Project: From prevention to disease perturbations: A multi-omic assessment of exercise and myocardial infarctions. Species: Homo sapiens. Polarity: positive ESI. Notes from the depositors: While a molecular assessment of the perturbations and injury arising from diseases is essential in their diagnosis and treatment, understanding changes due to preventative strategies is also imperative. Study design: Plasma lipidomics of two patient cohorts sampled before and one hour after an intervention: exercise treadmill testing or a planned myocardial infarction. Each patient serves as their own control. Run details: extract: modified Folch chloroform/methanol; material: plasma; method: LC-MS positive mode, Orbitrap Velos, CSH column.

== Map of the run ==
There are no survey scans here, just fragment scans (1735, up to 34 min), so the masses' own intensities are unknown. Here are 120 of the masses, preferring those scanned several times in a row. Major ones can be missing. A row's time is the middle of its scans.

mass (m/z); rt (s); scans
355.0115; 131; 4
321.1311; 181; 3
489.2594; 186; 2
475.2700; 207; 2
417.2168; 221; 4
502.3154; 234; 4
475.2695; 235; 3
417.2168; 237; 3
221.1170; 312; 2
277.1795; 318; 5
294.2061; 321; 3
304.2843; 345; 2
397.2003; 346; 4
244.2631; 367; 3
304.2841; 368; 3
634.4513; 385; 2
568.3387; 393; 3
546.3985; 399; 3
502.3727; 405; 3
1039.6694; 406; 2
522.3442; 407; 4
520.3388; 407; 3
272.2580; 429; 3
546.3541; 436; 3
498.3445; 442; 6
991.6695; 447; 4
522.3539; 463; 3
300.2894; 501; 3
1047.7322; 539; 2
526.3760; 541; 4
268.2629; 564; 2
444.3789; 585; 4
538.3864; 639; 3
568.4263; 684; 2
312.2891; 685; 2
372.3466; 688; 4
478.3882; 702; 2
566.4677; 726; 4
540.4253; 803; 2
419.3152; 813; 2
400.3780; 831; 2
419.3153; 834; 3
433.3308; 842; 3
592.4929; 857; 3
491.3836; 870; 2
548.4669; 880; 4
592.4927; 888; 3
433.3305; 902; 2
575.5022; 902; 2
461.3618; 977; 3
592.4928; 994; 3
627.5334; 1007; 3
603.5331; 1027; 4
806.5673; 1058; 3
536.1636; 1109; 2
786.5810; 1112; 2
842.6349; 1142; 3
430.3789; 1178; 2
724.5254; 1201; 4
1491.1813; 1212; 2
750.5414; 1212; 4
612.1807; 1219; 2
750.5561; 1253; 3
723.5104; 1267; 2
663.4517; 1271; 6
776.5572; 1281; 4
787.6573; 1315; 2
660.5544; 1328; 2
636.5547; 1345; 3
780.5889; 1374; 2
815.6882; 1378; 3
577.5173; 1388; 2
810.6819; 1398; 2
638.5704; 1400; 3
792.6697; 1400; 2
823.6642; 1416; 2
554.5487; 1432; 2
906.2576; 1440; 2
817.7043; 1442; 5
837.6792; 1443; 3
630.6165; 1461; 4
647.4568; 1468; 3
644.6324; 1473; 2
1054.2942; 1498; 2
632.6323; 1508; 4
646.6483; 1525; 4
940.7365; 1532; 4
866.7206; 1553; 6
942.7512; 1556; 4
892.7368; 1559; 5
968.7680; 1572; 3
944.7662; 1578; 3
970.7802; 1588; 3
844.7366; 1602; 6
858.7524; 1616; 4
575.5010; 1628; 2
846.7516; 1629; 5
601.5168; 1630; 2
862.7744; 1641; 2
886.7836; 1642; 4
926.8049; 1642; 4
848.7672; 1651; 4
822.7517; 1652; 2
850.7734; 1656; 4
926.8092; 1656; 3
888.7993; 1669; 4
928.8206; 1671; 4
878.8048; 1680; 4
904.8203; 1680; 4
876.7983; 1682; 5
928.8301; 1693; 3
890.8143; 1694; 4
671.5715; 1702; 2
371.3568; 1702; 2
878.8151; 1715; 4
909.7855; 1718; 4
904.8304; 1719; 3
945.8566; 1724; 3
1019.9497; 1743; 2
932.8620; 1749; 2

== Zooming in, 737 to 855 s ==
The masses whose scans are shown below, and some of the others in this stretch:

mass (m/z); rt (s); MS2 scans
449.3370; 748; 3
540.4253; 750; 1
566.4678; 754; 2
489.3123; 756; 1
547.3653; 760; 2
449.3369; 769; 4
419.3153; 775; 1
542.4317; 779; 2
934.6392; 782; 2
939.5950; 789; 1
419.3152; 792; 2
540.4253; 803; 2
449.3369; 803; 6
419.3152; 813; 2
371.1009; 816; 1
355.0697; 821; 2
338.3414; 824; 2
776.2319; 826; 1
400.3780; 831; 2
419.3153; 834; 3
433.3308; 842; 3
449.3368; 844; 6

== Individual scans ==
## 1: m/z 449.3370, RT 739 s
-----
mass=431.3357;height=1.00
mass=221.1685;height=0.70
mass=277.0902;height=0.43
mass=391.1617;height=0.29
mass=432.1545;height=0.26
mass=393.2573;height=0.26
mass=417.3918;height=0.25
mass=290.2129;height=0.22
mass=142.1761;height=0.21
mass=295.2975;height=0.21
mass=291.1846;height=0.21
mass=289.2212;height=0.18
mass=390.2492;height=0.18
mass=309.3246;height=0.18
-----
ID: Tentative composition C26H45N2O4+. This scan alone may not settle the call. Much of the strong signal is not assigned to this ion.

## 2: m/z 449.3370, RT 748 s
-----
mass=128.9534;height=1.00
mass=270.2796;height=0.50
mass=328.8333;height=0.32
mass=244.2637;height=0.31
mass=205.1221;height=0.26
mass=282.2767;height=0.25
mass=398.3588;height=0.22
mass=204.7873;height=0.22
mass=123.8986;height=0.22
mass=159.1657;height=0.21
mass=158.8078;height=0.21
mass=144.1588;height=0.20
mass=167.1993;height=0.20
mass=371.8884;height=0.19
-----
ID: Tentative composition C26H45N2O4+. This scan alone may not settle the call.

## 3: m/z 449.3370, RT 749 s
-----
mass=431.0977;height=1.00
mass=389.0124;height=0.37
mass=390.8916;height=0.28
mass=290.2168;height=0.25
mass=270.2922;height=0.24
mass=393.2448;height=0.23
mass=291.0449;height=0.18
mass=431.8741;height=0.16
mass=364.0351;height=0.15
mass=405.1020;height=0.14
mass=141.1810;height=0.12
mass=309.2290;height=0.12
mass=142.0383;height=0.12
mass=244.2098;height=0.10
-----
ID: Tentative composition C26H45N2O4+. This scan alone may not settle the call. Much of the strong signal is not assigned to this ion.

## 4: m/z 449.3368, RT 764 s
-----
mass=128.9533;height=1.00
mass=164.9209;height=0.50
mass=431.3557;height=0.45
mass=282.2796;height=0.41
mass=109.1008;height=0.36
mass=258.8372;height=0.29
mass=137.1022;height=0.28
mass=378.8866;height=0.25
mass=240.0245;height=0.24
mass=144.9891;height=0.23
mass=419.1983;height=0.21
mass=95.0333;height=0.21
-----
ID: Tentative composition C26H45N2O4+. This scan alone may not settle the call.

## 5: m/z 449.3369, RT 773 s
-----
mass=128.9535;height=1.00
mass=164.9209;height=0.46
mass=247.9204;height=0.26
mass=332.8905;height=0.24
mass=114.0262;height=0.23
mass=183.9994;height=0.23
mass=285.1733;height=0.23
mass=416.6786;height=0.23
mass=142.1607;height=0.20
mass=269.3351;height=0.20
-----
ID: Tentative composition C26H45N2O4+. This scan alone may not settle the call.

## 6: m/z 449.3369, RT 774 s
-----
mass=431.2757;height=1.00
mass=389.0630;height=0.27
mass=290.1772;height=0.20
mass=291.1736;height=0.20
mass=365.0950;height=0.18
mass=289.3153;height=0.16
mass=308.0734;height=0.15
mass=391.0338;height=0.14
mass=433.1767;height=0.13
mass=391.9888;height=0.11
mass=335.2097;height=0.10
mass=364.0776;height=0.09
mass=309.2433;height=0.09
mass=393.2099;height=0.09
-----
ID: Tentative composition C26H45N2O4+. This scan alone may not settle the call. Much of the strong signal is not assigned to this ion.

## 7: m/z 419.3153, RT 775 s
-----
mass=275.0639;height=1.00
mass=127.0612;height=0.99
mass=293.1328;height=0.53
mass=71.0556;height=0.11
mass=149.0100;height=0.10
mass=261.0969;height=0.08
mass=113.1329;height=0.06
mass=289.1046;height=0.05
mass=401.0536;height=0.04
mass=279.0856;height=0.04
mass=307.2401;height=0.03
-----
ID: Tentative composition C26H43O4+. This scan alone may not settle the call. Much of the strong signal is not assigned to this ion.

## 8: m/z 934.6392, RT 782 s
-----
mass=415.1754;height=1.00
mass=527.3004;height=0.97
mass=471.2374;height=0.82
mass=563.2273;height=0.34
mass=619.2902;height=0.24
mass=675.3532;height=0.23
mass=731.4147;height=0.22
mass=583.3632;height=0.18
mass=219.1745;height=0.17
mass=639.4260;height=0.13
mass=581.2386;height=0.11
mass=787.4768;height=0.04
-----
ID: Tentatively CC(C)(C)c1cc(CCC(=O)OCC(CO)(COC(=O)CCc2cc(C(C)(C)C)c(O)c(C(C)(C)C)c2)COC(=O)CCc2cc(C(C)(C)C)c(O)c(C(C)(C)C)c2)cc(C(C)(C)C)c1O (C56H84O10, [M+NH4]+). Confidence 0.70.
Peak assignments:
219.1745 = C15H23O+
415.1754 = C23H27O7+
471.2374 = C27H35O7+
527.3004 = C31H43O7+
581.2386 = C32H37O10+
583.3632 = C35H51O7+
639.4260 = C39H59O7+
Possible structures for C56H84O10 [M+NH4]+ (probability):
CC(C)(C)c1cc(CCC(=O)OCC(CO)(COC(=O)CCc2cc(C(C)(C)C)c(O)c(C(C)(C)C)c2)COC(=O)CCc2cc(C(C)(C)C)c(O)c(C(C)(C)C)c2)cc(C(C)(C)C)c1O 70%
not listed 30%

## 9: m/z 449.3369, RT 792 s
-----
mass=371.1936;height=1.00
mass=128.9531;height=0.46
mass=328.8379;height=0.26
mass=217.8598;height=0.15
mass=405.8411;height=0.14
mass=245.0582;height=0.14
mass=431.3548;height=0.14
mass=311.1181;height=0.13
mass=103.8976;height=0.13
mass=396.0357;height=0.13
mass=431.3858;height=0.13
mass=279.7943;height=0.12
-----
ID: Tentative composition C26H45N2O4+. This scan alone may not settle the call.

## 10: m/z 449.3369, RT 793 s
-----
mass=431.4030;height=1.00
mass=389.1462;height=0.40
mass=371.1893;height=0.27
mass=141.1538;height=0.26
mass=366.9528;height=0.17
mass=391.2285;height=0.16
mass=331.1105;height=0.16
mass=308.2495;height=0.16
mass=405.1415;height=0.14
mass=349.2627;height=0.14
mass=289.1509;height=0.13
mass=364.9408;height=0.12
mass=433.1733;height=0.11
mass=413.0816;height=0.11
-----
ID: Tentative composition C26H45N2O4+. This scan alone may not settle the call. Much of the strong signal is not assigned to this ion.

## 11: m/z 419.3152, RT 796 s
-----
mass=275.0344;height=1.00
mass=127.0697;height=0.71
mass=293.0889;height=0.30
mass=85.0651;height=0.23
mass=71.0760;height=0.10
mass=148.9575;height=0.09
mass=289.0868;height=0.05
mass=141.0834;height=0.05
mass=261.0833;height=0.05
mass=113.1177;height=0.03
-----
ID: Tentative composition C26H43O4+. This scan alone may not settle the call. Much of the strong signal is not assigned to this ion.

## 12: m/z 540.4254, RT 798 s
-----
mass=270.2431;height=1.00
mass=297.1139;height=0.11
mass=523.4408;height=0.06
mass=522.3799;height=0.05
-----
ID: Formula candidates: C31H58NO6+ 0.47.

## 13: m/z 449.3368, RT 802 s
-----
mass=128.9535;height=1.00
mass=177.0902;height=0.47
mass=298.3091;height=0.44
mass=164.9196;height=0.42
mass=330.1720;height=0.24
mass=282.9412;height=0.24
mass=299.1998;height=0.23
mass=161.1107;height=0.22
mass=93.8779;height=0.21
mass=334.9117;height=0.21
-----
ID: Tentative composition C26H45N2O4+. This scan alone may not settle the call.

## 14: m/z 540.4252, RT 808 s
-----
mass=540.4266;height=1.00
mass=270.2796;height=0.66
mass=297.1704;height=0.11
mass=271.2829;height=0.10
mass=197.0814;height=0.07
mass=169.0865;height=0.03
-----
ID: Level 4: C31H57NO6 | [M+H]+.
Peak assignments:
169.0865 = C9H13O3+
197.0814 = C10H13O4+
270.2796 = C17H36NO+
297.1704 = C16H25O5+
540.4266 = C31H58NO6+ precursor

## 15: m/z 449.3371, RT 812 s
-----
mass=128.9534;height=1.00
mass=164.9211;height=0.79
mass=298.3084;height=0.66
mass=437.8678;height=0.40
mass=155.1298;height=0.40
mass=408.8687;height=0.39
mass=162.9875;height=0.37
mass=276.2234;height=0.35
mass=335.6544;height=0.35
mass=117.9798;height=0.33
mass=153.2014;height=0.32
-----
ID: Tentative composition C26H45N2O4+. This scan alone may not settle the call.

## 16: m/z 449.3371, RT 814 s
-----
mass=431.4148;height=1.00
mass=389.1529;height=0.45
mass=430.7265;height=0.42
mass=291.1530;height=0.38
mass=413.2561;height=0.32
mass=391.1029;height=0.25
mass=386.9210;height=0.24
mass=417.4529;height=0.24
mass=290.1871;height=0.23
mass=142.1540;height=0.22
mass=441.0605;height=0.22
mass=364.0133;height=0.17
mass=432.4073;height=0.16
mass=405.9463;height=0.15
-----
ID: Tentative composition C26H45N2O4+. This scan alone may not settle the call. Much of the strong signal is not assigned to this ion.

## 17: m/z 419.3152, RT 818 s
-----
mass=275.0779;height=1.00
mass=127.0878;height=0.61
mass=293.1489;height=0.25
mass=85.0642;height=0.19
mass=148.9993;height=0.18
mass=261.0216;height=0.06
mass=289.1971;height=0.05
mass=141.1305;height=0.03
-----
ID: Tentative composition C26H43O4+. This scan alone may not settle the call. Much of the strong signal is not assigned to this ion.

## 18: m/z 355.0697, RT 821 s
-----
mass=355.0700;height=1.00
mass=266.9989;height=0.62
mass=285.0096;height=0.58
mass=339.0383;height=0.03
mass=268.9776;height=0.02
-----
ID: Likely siloxane background ion. Confidence 0.95.

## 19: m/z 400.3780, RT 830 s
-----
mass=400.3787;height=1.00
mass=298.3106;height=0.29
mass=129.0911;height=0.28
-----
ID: Tentative composition C24H50NO3+. Confidence 0.74.
Peak assignments:
129.0911 = C7H13O2+
298.3106 = C19H40NO+
400.3787 = C24H50NO3+ precursor

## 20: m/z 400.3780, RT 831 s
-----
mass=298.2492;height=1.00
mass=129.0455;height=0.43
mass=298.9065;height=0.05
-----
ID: The ion is C24H50NO3+. Confidence 0.92.

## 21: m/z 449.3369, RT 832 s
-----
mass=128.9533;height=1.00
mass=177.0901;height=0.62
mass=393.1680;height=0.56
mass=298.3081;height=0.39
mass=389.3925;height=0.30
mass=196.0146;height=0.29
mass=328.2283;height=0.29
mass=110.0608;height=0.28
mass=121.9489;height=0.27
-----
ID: Tentative composition C26H45N2O4+. This scan alone may not settle the call.

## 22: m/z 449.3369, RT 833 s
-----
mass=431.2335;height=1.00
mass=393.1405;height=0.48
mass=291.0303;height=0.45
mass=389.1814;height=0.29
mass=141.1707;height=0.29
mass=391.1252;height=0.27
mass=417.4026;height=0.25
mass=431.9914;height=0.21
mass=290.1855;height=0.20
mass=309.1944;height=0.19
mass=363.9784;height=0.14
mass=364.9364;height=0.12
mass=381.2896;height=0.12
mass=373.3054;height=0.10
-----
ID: Tentative composition C26H45N2O4+. This scan alone may not settle the call. Much of the strong signal is not assigned to this ion.

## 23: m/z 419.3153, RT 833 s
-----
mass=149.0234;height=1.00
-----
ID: C26H43O4+; most likely C26H42O4 as [M+H]+. No structure assigned. Confidence 0.77. Class: Benzene and substituted derivatives.
Peak assignments:
149.0234 = C8H5O3+

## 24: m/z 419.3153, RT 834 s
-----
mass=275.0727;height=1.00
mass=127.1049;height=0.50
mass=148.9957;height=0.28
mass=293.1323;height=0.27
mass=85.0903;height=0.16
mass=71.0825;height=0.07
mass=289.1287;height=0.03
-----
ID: Tentative composition C26H43O4+. This scan alone may not settle the call. Much of the strong signal is not assigned to this ion.

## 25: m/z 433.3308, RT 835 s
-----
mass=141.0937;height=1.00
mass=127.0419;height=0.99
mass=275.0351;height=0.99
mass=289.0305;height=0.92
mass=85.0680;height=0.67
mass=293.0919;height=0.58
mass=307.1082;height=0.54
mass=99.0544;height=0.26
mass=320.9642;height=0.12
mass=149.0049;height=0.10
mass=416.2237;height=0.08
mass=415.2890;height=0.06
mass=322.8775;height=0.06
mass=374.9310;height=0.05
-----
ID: Tentative composition C27H45O4+. This scan alone may not settle the call. Much of the strong signal is not assigned to this ion.

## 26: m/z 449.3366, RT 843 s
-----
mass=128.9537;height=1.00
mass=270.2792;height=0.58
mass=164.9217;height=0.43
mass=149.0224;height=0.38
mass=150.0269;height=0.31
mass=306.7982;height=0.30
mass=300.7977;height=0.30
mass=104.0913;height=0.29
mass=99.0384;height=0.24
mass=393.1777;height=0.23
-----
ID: Tentative composition C26H45N2O4+. This scan alone may not settle the call.

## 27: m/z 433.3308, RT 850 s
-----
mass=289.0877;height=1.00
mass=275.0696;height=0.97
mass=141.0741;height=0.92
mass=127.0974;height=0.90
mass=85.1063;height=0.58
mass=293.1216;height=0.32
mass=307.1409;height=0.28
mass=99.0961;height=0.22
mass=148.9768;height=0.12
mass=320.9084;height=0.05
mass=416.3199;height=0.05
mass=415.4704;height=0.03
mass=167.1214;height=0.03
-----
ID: Tentative composition C27H45O4+. This scan alone may not settle the call. Much of the strong signal is not assigned to this ion.

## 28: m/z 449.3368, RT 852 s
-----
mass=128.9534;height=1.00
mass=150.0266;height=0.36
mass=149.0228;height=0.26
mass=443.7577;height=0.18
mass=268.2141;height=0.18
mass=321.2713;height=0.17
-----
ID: Tentative composition C26H45N2O4+. This scan alone may not settle the call.

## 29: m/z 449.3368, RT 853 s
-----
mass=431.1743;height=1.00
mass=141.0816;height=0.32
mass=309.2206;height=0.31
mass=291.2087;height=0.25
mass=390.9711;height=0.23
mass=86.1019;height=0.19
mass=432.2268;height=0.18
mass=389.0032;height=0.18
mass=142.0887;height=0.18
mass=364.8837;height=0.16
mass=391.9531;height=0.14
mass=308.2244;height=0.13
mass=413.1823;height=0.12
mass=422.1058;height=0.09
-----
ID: Tentative composition C26H45N2O4+. This scan alone may not settle the call. Much of the strong signal is not assigned to this ion.

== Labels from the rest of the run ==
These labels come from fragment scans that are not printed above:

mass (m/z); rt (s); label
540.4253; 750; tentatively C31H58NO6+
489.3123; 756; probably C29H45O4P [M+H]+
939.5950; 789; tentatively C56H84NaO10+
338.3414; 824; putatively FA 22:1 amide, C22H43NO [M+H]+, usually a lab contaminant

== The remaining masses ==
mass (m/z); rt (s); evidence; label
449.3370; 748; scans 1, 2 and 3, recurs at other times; tentatively C26H45N2O4+ (the spectrum may be mixed) (perhaps background, or a peak's tail)
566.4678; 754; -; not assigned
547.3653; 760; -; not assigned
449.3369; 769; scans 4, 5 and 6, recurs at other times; tentatively C26H45N2O4+ (perhaps background, or a peak's tail)
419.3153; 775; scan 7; tentatively C26H43O4+ (the spectrum may be mixed)
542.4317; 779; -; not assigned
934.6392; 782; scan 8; tentatively CC(C)(C)c1cc(CCC(=O)OCC(CO)(COC(=O)CCc2cc(C(C)(C)C)c(O)c(C(C)(C)C)c2)COC(=O)CCc2cc(C(C)(C)C)c(O)c(C(C)(C)C)c2)cc(C(C)(C)C)c1O, C56H84O10 [M+NH4]+, usually a lab contaminant
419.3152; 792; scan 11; tentatively C26H43O4+ (the spectrum may be mixed)
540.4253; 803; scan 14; probably C31H57NO6 [M+H]+
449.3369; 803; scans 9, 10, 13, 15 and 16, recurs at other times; tentatively C26H45N2O4+ (perhaps background, or a peak's tail)
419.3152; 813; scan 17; tentatively C26H43O4+ (the spectrum may be mixed)
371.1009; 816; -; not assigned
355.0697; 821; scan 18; probably a siloxane background ion
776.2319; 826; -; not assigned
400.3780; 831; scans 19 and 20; tentatively C24H50NO3+
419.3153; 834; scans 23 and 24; probably C26H42O4 [M+H]+
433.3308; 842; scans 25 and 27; tentatively C27H45O4+ (the spectrum may be mixed)
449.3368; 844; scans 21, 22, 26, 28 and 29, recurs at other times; tentatively C26H45N2O4+ (perhaps background, or a peak's tail)